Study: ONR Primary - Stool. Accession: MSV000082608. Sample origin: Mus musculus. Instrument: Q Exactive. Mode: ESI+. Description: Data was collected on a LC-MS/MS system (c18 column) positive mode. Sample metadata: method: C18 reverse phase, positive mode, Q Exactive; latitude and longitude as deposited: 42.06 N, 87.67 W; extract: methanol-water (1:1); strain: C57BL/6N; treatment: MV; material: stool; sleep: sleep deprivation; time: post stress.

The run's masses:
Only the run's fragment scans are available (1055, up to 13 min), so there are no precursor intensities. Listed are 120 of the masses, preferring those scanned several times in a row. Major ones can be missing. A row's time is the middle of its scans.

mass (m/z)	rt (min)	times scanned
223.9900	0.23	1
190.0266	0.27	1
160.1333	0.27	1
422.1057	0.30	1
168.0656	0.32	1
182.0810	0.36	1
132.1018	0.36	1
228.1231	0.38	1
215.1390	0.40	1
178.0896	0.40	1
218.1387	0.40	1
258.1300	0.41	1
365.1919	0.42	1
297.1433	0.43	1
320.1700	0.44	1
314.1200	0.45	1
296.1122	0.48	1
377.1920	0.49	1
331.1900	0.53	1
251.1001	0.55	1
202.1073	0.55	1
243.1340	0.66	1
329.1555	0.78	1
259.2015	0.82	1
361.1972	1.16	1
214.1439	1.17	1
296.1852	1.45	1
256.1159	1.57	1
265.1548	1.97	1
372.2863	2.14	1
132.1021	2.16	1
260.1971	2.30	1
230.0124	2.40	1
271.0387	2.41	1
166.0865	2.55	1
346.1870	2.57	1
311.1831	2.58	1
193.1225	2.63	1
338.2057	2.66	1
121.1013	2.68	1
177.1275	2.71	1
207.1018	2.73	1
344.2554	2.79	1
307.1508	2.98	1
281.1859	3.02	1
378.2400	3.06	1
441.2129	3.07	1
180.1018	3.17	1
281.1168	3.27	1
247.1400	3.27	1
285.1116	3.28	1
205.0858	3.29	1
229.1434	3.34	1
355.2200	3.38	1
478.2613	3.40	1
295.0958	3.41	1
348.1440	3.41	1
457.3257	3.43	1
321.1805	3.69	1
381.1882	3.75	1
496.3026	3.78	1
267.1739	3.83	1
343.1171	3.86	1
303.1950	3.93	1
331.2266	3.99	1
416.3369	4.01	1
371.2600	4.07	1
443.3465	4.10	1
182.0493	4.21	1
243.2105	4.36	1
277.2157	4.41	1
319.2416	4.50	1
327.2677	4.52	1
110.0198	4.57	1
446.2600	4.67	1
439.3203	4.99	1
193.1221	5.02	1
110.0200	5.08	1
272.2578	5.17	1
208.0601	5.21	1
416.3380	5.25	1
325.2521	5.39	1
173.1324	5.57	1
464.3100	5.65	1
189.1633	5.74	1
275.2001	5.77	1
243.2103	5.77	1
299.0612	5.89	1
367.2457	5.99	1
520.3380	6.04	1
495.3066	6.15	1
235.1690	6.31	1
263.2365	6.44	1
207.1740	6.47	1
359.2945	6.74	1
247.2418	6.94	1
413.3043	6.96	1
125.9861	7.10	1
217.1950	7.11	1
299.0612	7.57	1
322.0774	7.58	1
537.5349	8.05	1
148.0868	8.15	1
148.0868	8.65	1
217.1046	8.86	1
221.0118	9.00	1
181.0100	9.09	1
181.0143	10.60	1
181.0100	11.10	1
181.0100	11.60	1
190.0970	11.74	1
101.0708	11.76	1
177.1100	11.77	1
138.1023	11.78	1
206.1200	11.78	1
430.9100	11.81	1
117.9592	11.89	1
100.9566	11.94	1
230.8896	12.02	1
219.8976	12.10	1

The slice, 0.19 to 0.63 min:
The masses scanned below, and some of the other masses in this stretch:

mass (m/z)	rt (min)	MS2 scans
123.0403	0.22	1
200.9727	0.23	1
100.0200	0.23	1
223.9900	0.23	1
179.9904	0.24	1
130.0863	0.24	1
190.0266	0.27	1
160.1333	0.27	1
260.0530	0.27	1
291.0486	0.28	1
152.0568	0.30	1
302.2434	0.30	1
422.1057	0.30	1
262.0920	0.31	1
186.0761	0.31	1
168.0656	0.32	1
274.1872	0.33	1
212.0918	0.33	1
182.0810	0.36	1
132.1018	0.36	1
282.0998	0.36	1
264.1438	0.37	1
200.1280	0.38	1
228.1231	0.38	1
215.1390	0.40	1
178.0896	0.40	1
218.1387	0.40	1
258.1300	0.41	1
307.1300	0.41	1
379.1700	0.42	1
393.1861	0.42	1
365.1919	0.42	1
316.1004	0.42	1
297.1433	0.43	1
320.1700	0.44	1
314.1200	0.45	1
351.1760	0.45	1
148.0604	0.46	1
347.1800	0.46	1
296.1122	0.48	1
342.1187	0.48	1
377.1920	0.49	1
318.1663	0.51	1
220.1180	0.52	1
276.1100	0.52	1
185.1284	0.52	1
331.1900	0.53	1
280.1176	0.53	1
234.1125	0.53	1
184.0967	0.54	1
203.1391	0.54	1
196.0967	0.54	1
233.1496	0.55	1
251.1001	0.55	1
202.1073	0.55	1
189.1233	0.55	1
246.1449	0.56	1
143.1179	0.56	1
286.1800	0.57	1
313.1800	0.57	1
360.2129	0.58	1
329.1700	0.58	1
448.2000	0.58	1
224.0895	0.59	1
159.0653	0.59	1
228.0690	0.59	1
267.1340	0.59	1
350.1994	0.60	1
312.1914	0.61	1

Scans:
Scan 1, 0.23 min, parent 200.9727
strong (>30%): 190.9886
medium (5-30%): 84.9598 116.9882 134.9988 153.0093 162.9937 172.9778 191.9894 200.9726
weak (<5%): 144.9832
Probably not a sample metabolite as such: calcium adduct ion, CaC8H3NO3+. Estimated probability 0.93.

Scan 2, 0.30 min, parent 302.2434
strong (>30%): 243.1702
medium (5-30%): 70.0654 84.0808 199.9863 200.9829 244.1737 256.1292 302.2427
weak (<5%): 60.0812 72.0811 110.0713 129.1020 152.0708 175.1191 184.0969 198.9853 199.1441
C15H32N3O3+; most likely C15H31N3O3 as [M+H]+. No structure assigned. A better scan would help confirm this. Estimated probability 0.81.
Structure candidates for C15H31N3O3 [M+H]+, most likely first: NCCCCNCCCNC(=O)CCCCCCC(=O)O (in silico) (0.13); other (0.87)
Fragment ions: 70.0654: C4H8N+; 84.0808: C5H10N+; 110.0713: C5H8N3+; 243.1702: C12H23N2O3+ loss of C3H9N; 302.2427: C15H32N3O3+ precursor

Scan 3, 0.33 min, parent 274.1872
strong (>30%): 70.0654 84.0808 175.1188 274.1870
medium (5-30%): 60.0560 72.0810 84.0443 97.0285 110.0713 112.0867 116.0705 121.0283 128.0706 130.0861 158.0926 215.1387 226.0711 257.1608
C11H24N5O3+; most likely C11H23N5O3 as [M+H]+. No structure assigned. Estimated probability 0.96. Likely class: Carboxylic acids and derivatives.
Fragment ions: 70.0654: C4H8N+; 72.0810: C4H10N+; 84.0443: C4H6NO+; 84.0808: C5H10N+; 97.0285: C5H5O2+; 110.0713: C5H8N3+; 112.0867: C5H10N3+; 116.0705: C5H10NO2+; 121.0283: C7H5O2+; 128.0706: C6H10NO2+; 130.0861: C6H12NO2+; 158.0926: C6H12N3O2+; 175.1188: C6H15N4O2+ loss of C5H9NO; 215.1387: C10H19N2O3+ loss of CH5N3; 257.1608: C11H21N4O3+ loss of NH3; 274.1870: C11H24N5O3+ precursor

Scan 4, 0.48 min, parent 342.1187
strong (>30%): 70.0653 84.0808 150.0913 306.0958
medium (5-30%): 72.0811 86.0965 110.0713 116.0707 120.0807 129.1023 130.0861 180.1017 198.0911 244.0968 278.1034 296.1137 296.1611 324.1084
C15H20NO8+; most likely C15H19NO8 as [M+H]+. No structure assigned. Estimated probability 0.93.
Structure candidates for C15H19NO8 [M+H]+, most likely first: O=C(O)C(Cc1ccccc1)NC(=O)C1OC(O)C(O)C(O)C1O (in silico) (0.15); O=CC(O)C(O)C(O)C(O)C(=O)NC(Cc1ccccc1)C(=O)O (in silico) (0.03); other (0.82)
Fragment ions: 70.0653: C4H8N+; 72.0811: C4H10N+; 84.0808: C5H10N+; 86.0965: C5H12N+; 116.0707: C5H10NO2+; 120.0807: C8H10N+; 130.0861: C6H12NO2+; 150.0913: C9H12NO+; 180.1017: C10H14NO2+; 198.0911: C13H12NO+; 244.0968: C14H14NO3+; 278.1034: C14H16NO5+ loss of CH2O2 + H2O; 296.1137: C14H18NO6+ loss of CH2O2; 306.0958: C15H16NO6+ loss of 2 H2O; 324.1084: C15H18NO7+ loss of H2O

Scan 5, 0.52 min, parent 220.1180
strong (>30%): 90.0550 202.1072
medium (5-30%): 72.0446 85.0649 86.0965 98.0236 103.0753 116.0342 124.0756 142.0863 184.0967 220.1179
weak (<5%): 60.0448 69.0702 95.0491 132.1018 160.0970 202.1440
Level 2: pantothenic acid | C9H17NO5 | [M+H]+ | CC(C)(CO)C(O)C(=O)NCCC(=O)O Stereochemistry is not determined. Class: Organooxygen compounds.
Fragment ions: 69.0702: C5H9+; 72.0446: C3H6NO+; 85.0649: C5H9O+; 86.0965: C5H12N+; 90.0550: C3H8NO2+; 95.0491: C6H7O+; 98.0236: C4H4NO2+; 103.0753: C5H11O2+ from *C(O)C(C)(C)CO; 116.0342: C4H6NO3+ from *C(=O)NCCC(=O)O; 124.0756: C7H10NO+; 142.0863: C7H12NO2+ loss of C2H6O3; 160.0970: C7H14NO3+ from *CNC(=O)C(O)C(C)(C)CO; 184.0967: C9H14NO3+ loss of 2 H2O; 202.1072: C9H16NO4+ loss of H2O; 220.1179: C9H18NO5+ precursor

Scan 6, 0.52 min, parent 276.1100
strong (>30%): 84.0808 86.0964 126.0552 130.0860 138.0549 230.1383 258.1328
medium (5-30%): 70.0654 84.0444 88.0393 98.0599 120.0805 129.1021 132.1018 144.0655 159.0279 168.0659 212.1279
Fragments with one fitting formula: 168.0659 C8H10NO3+, 144.0655 C6H10NO3+, 138.0549 C7H8NO2+, 132.1018 C6H14NO2+, 126.0552 C6H8NO2+, 120.0805 C8H10N+, 88.0393 C3H6NO2+, 86.0964 C5H12N+, 84.0808 C5H10N+, 84.0444 C4H6NO+, 70.0654 C4H8N+.

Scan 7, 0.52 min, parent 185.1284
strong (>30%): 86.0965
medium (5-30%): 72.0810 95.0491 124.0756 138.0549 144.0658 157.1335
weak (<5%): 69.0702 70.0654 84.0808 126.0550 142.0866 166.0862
Ion formula C9H17N2O2+; adduct and structure open. Estimated probability 0.99. Likely class: Carboxylic acids and derivatives.
Fragment ions: 72.0810: C4H10N+; 84.0808: C5H10N+; 86.0965: C5H12N+ loss of C4H5NO2; 95.0491: C6H7O+ loss of C3H10N2O; 124.0756: C7H10NO+ loss of C2H7NO; 157.1335: C8H17N2O+ loss of CO

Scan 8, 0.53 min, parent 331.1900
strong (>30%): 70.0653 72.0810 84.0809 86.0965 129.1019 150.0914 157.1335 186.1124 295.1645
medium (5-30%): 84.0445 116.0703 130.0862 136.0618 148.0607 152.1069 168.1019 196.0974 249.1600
Fragments with one fitting formula: 157.1335 C8H17N2O+, 152.1069 C9H14NO+, 150.0914 C9H12NO+, 130.0862 C6H12NO2+, 116.0703 C5H10NO2+, 86.0965 C5H12N+, 84.0809 C5H10N+, 84.0445 C4H6NO+, 72.0810 C4H10N+, 70.0653 C4H8N+.

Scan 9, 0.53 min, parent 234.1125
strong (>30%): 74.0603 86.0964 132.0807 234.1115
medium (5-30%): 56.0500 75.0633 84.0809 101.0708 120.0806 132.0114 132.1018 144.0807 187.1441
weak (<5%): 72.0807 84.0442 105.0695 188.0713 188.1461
Ion formula probably C13H16NO3+. Estimated probability 0.52.
Fragment ions: 56.0500: C3H6N+; 72.0807: C4H10N+; 74.0603: C3H8NO+; 84.0442: C4H6NO+; 84.0809: C5H10N+; 86.0964: C5H12N+; 105.0695: C8H9+; 120.0806: C8H10N+; 132.0807: C9H10N+; 144.0807: C10H10N+ loss of C3H6O3; 188.0713: C11H10NO2+ loss of C2H6O; 234.1115: C13H16NO3+ precursor

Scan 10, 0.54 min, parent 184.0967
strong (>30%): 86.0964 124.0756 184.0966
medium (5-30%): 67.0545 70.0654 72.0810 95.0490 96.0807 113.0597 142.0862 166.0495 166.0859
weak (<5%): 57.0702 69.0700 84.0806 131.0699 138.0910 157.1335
Comes out with scan 5, and together they fit one molecule, C9H17NO5, as [M+H]+ there and [M+H-2H2O]+ here. The ion is then C9H14NO3+.
Fragment ions: 67.0545: C5H7+; 69.0700: C5H9+; 70.0654: C4H8N+; 72.0810: C4H10N+; 84.0806: C5H10N+; 86.0964: C5H12N+ loss of C4H2O3; 95.0490: C6H7O+ loss of C3H7NO2; 96.0807: C6H10N+ loss of C3H4O3; 113.0597: C6H9O2+ loss of C3H5NO; 124.0756: C7H10NO+ loss of C2H4O2; 138.0910: C8H12NO+ loss of CH2O2; 142.0862: C7H12NO2+ loss of C2H2O; 166.0859: C9H12NO2+ loss of H2O; 184.0966: C9H14NO3+ precursor

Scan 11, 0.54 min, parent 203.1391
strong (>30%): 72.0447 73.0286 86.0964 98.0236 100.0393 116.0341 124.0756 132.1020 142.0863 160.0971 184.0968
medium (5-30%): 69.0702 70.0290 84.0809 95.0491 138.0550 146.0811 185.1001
C9H19N2O3+; most likely C9H18N2O3 as [M+H]+. No structure assigned. Estimated probability 0.83.
Fragment ions: 69.0702: C5H9+; 70.0290: C3H4NO+; 72.0447: C3H6NO+; 73.0286: C3H5O2+; 84.0809: C5H10N+; 86.0964: C5H12N+; 95.0491: C6H7O+; 98.0236: C4H4NO2+; 100.0393: C4H6NO2+; 116.0341: C4H6NO3+ loss of C5H13N; 124.0756: C7H10NO+; 132.1020: C6H14NO2+ loss of C3H5NO; 142.0863: C7H12NO2+ loss of C2H7NO; 146.0811: C6H12NO3+ loss of C3H7N; 160.0971: C7H14NO3+ loss of C2H5N

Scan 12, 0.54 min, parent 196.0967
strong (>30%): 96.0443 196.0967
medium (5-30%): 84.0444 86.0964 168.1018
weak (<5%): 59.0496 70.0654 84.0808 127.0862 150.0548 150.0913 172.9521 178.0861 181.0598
Ion formula C10H14NO3+; adduct and structure open. Estimated probability 1.00.
Fragment ions: 59.0496: C3H7O+; 70.0654: C4H8N+; 84.0444: C4H6NO+; 84.0808: C5H10N+; 96.0443: C5H6NO+; 150.0548: C8H8NO2+ loss of C2H6O; 150.0913: C9H12NO+ loss of CH2O2; 168.1018: C9H14NO2+ loss of CO; 178.0861: C10H12NO2+ loss of H2O; 196.0967: C10H14NO3+ precursor

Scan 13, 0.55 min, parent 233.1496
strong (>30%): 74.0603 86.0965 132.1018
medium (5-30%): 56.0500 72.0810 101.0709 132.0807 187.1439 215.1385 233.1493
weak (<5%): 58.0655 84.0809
C10H21N2O4+; most likely C10H20N2O4 as [M+H]+. No structure assigned. Estimated probability 0.98.
Fragment ions: 56.0500: C3H6N+; 58.0655: C3H8N+; 72.0810: C4H10N+; 74.0603: C3H8NO+; 86.0965: C5H12N+; 101.0709: C4H9N2O+; 132.0807: C9H10N+; 132.1018: C6H14NO2+; 187.1439: C9H19N2O2+ loss of CH2O2; 215.1385: C10H19N2O3+ loss of H2O; 233.1493: C10H21N2O4+ precursor

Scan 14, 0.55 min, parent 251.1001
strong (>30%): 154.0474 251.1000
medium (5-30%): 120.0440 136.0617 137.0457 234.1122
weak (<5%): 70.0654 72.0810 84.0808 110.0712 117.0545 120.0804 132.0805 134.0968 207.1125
Ion formula probably C10H16N2NaO4+.

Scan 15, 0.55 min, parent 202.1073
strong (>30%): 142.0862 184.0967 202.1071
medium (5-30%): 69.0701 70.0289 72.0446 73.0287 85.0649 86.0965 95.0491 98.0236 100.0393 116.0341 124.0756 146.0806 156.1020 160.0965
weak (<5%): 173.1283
Elutes with scan 5, and together they fit one molecule, C9H17NO5, as [M+H]+ there and [M+H-H2O]+ here. The ion is then C9H16NO4+.
Fragment ions: 69.0701: C5H9+; 70.0289: C3H4NO+; 72.0446: C3H6NO+; 73.0287: C3H5O2+; 85.0649: C5H9O+; 86.0965: C5H12N+; 95.0491: C6H7O+; 98.0236: C4H4NO2+; 100.0393: C4H6NO2+; 116.0341: C4H6NO3+ loss of C5H10O; 124.0756: C7H10NO+ loss of C2H6O3; 142.0862: C7H12NO2+ loss of C2H4O2; 146.0806: C6H12NO3+ loss of C3H4O; 156.1020: C8H14NO2+ loss of CH2O2; 160.0965: C7H14NO3+ loss of C2H2O; 184.0967: C9H14NO3+ loss of H2O; 202.1071: C9H16NO4+ precursor

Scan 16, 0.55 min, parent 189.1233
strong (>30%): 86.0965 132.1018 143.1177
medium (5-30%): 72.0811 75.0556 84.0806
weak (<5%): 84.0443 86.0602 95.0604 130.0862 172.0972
C8H17N2O3+; most likely C8H16N2O3 as [M+H]+. No structure assigned. Estimated probability 0.94. Likely class: Carboxylic acids and derivatives.
Structure candidates for C8H16N2O3 [M+H]+, most likely first: Gly-Ile, CCC(C)C(NC(=O)CN)C(=O)O (0.15); Gly-Leu, CC(C)CC(NC(=O)CN)C(=O)O (0.12); other (0.73)
Fragment ions: 72.0811: C4H10N+; 75.0556: C2H7N2O+; 84.0806: C5H10N+; 86.0602: C4H8NO+; 86.0965: C5H12N+; 132.1018: C6H14NO2+ loss of C2H3NO; 143.1177: C7H15N2O+ loss of CH2O2

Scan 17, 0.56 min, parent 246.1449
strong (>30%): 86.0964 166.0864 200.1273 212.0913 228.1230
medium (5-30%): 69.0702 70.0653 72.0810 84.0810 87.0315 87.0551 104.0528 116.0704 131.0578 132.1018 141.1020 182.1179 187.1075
C10H20N3O4+; most likely C10H19N3O4 as [M+H]+. No structure assigned. Estimated probability 0.98.
Fragment ions: 69.0702: C5H9+; 70.0653: C4H8N+; 72.0810: C4H10N+; 84.0810: C5H10N+; 86.0964: C5H12N+; 87.0551: C3H7N2O+; 116.0704: C5H10NO2+; 132.1018: C6H14NO2+; 141.1020: C7H13N2O+; 166.0864: C9H12NO2+; 187.1075: C8H15N2O3+ loss of C2H5NO

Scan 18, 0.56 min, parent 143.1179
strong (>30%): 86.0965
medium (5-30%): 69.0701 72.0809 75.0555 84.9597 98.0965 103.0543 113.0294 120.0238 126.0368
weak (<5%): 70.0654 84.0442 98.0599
C7H15N2O+; most likely C7H14N2O as [M+H]+. No structure assigned. Estimated probability 0.90.
Fragment ions: 69.0701: C5H9+ loss of C2H6N2O; 72.0809: C4H10N+ loss of C3H5NO; 75.0555: C2H7N2O+ loss of C5H8; 86.0965: C5H12N+ loss of C2H3NO; 98.0965: C6H12N+ loss of CH3NO

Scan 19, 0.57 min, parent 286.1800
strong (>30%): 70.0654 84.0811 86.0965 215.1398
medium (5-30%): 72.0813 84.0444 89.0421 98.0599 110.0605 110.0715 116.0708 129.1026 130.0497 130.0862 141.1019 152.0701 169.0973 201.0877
Ranked ion formulas (unconfirmed): C18H24NO2+ 0.68. The first would be C18H23NO2 as [M+H]+. If C18H24NO2+: assigned ions: 152.0701 C8H10NO2+, 130.0862 C6H12NO2+, 116.0708 C5H10NO2+, 110.0605 C6H8NO+, 98.0599 C5H8NO+, 86.0965 C5H12N+, 84.0811 C5H10N+, 84.0444 C4H6NO+, 72.0813 C4H10N+, 70.0654 C4H8N+.

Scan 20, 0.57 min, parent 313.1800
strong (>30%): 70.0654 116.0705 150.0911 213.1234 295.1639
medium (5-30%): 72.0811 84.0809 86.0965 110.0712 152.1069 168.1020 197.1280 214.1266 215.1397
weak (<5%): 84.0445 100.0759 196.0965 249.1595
Fragments with one fitting formula: 152.1069 C9H14NO+, 110.0712 C5H8N3+, 86.0965 C5H12N+, 84.0809 C5H10N+, 72.0811 C4H10N+, 70.0654 C4H8N+.

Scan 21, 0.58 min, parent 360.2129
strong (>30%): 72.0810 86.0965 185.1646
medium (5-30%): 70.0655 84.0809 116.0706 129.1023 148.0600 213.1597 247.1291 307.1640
C16H30N3O6+; most likely C16H29N3O6 as [M+H]+. No structure assigned. Estimated probability 0.98.
Structure candidates for C16H29N3O6 [M+H]+, most likely first: Val-Ile-Glu, CCC(C)C(NC(=O)C(N)C(C)C)C(=O)NC(CCC(=O)O)C(=O)O (0.06); Leu-Val-Glu, CC(C)CC(N)C(=O)NC(C(=O)NC(CCC(=O)O)C(=O)O)C(C)C (0.04); Ile-Val-Glu, CCC(C)C(N)C(=O)NC(C(=O)NC(CCC(=O)O)C(=O)O)C(C)C (0.04); other (0.86)
Fragment ions: 70.0655: C4H8N+; 72.0810: C4H10N+; 84.0809: C5H10N+; 86.0965: C5H12N+; 116.0706: C5H10NO2+; 129.1023: C6H13N2O+; 148.0600: C5H10NO4+; 185.1646: C10H21N2O+; 213.1597: C11H21N2O2+; 247.1291: C10H19N2O5+; 307.1640: C16H23N2O4+ loss of 2 H2O + NH3

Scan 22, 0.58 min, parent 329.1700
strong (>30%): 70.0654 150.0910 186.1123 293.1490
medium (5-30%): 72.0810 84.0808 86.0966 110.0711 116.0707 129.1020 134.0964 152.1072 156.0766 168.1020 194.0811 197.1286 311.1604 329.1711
C15H25N2O6+; most likely C15H24N2O6 as [M+H]+. No structure assigned. Estimated probability 0.94. Likely class: Carboxylic acids and derivatives.
Fragment ions: 70.0654: C4H8N+; 72.0810: C4H10N+; 84.0808: C5H10N+; 86.0966: C5H12N+; 116.0707: C5H10NO2+; 129.1020: C6H13N2O+; 134.0964: C9H12N+; 150.0910: C9H12NO+; 152.1072: C9H14NO+; 168.1020: C9H14NO2+; 186.1123: C9H16NO3+; 194.0811: C10H12NO3+; 197.1286: C10H17N2O2+; 293.1490: C15H21N2O4+ loss of 2 H2O; 311.1604: C15H23N2O5+ loss of H2O; 329.1711: C15H25N2O6+ precursor

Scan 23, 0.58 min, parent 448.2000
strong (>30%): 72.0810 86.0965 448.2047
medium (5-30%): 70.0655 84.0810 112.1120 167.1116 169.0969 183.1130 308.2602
Fragments with one fitting formula: 112.1120 C7H14N+, 86.0965 C5H12N+, 84.0810 C5H10N+, 72.0810 C4H10N+, 70.0655 C4H8N+.

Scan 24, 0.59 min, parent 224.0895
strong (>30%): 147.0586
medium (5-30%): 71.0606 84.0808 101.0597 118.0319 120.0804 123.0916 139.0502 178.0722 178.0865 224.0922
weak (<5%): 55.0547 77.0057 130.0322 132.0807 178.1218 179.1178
Ion formula C9H15NNaO4+; adduct and structure open. Another ion of the same compound would help confirm this. Much of the strong signal is not assigned to this ion.

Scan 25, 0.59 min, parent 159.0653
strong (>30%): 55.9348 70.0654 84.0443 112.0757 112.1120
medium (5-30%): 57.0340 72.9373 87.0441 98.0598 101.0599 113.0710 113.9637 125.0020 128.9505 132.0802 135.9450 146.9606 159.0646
Fragments with one fitting formula: 113.0710 C5H9N2O+, 101.0599 C5H9O2+, 87.0441 C4H7O2+, 84.0443 C4H6NO+, 57.0340 C3H5O+.

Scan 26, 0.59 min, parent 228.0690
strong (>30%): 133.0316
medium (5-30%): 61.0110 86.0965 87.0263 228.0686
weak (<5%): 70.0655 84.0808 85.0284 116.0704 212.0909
Ion formula probably C10H14NO3S+. Estimated probability 0.70.
Structure candidates for C10H14NO3S [M]+, most likely first: CSCCC(C(=O)O)[n+]1cccc(O)c1 (in silico) (0.17); other (0.83)
Fragment ions: 61.0110: C2H5S+; 70.0655: C4H8N+; 87.0263: C4H7S+; 116.0704: C5H10NO2+; 133.0316: C5H9O2S+ loss of C5H5NO; 228.0686: C10H14NO3S+ precursor

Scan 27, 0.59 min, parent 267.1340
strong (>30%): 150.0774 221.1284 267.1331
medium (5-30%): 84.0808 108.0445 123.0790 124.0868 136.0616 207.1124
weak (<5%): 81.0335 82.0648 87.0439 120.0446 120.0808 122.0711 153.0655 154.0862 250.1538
Ion formula probably C13H19N2O4+. A better scan would help confirm this.

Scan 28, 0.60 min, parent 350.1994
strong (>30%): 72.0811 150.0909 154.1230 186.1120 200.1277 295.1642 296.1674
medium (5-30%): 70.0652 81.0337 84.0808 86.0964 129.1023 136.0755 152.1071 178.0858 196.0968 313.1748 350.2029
Fragments with one fitting formula: 154.1230 C9H16NO+, 152.1071 C9H14NO+, 129.1023 C6H13N2O+, 86.0964 C5H12N+, 84.0808 C5H10N+, 81.0337 C5H5O+, 72.0811 C4H10N+, 70.0652 C4H8N+.

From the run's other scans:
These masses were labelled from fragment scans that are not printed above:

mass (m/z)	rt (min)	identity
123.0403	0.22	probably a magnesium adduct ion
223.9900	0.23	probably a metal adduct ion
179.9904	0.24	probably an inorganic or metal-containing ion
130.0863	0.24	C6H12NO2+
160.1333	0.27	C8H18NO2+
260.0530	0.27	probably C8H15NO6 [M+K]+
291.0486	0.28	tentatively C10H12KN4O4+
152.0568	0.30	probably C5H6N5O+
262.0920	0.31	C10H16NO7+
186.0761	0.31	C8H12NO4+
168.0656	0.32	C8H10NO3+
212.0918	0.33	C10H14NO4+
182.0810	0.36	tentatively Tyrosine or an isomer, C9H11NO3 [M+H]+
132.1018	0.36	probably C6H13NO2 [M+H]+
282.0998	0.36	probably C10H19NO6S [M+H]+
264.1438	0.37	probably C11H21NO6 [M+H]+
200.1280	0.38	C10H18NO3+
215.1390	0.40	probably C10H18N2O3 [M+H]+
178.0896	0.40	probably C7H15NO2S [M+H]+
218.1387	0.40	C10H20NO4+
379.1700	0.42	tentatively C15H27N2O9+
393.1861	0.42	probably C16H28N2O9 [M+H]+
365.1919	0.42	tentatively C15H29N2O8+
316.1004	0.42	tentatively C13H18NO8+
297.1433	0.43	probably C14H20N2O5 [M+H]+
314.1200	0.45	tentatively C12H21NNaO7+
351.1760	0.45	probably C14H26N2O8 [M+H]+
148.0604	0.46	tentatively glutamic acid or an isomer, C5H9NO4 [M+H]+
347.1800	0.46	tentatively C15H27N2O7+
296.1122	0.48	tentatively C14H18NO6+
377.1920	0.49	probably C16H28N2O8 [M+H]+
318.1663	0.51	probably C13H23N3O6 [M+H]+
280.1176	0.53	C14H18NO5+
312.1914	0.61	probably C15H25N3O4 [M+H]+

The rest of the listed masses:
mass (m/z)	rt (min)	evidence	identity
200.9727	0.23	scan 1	probably a calcium adduct ion
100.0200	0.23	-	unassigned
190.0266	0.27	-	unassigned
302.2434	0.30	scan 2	probably C15H31N3O3 [M+H]+
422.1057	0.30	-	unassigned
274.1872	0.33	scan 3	probably C11H23N5O3 [M+H]+
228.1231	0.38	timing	probably [M+H-2H2O]+ of the molecule that gives 264.1438 (C11H21NO6)
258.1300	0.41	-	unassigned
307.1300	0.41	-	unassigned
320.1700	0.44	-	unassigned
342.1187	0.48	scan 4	probably C15H19NO8 [M+H]+
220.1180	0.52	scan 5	putatively pantothenic acid, C9H17NO5 [M+H]+
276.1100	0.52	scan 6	unassigned
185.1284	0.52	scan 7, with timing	probably [M+H-H2O]+ of the molecule that gives 203.1391 (C9H18N2O3)
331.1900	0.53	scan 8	unassigned
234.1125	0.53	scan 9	tentatively C13H16NO3+
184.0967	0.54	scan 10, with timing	probably [M+H-2H2O]+ of the molecule that gives 220.1180 (putatively pantothenic acid)
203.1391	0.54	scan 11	probably C9H18N2O3 [M+H]+
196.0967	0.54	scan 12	C10H14NO3+
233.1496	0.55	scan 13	probably C10H20N2O4 [M+H]+
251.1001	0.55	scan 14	tentatively C10H16N2NaO4+
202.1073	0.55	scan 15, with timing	probably [M+H-H2O]+ of the molecule that gives 220.1180 (putatively pantothenic acid)
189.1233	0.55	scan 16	probably C8H16N2O3 [M+H]+
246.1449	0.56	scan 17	probably C10H19N3O4 [M+H]+
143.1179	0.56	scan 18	probably C7H14N2O [M+H]+
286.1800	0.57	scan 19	unassigned
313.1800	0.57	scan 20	unassigned
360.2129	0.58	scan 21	probably C16H29N3O6 [M+H]+
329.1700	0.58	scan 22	probably C15H24N2O6 [M+H]+
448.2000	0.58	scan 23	unassigned
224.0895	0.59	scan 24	probably C9H15NNaO4+ (the spectrum may be mixed)
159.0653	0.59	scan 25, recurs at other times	unassigned (perhaps background, or a peak's tail)
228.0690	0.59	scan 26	tentatively C10H14NO3S+
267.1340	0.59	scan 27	tentatively C13H19N2O4+
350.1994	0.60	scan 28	unassigned

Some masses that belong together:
- At 0.37 min, 2 masses probably come from one molecule, C11H21NO6: 264.1438 [M+H]+ and 228.1231 [M+H-2H2O]+.
- At 0.52 min, 3 masses probably come from one molecule, putatively pantothenic acid (C9H17NO5): 220.1180 [M+H]+, 202.1073 [M+H-H2O]+ and 184.0967 [M+H-2H2O]+.
- At 0.54 min, 2 masses probably come from one molecule, C9H18N2O3: 203.1391 [M+H]+ and 185.1284 [M+H-H2O]+.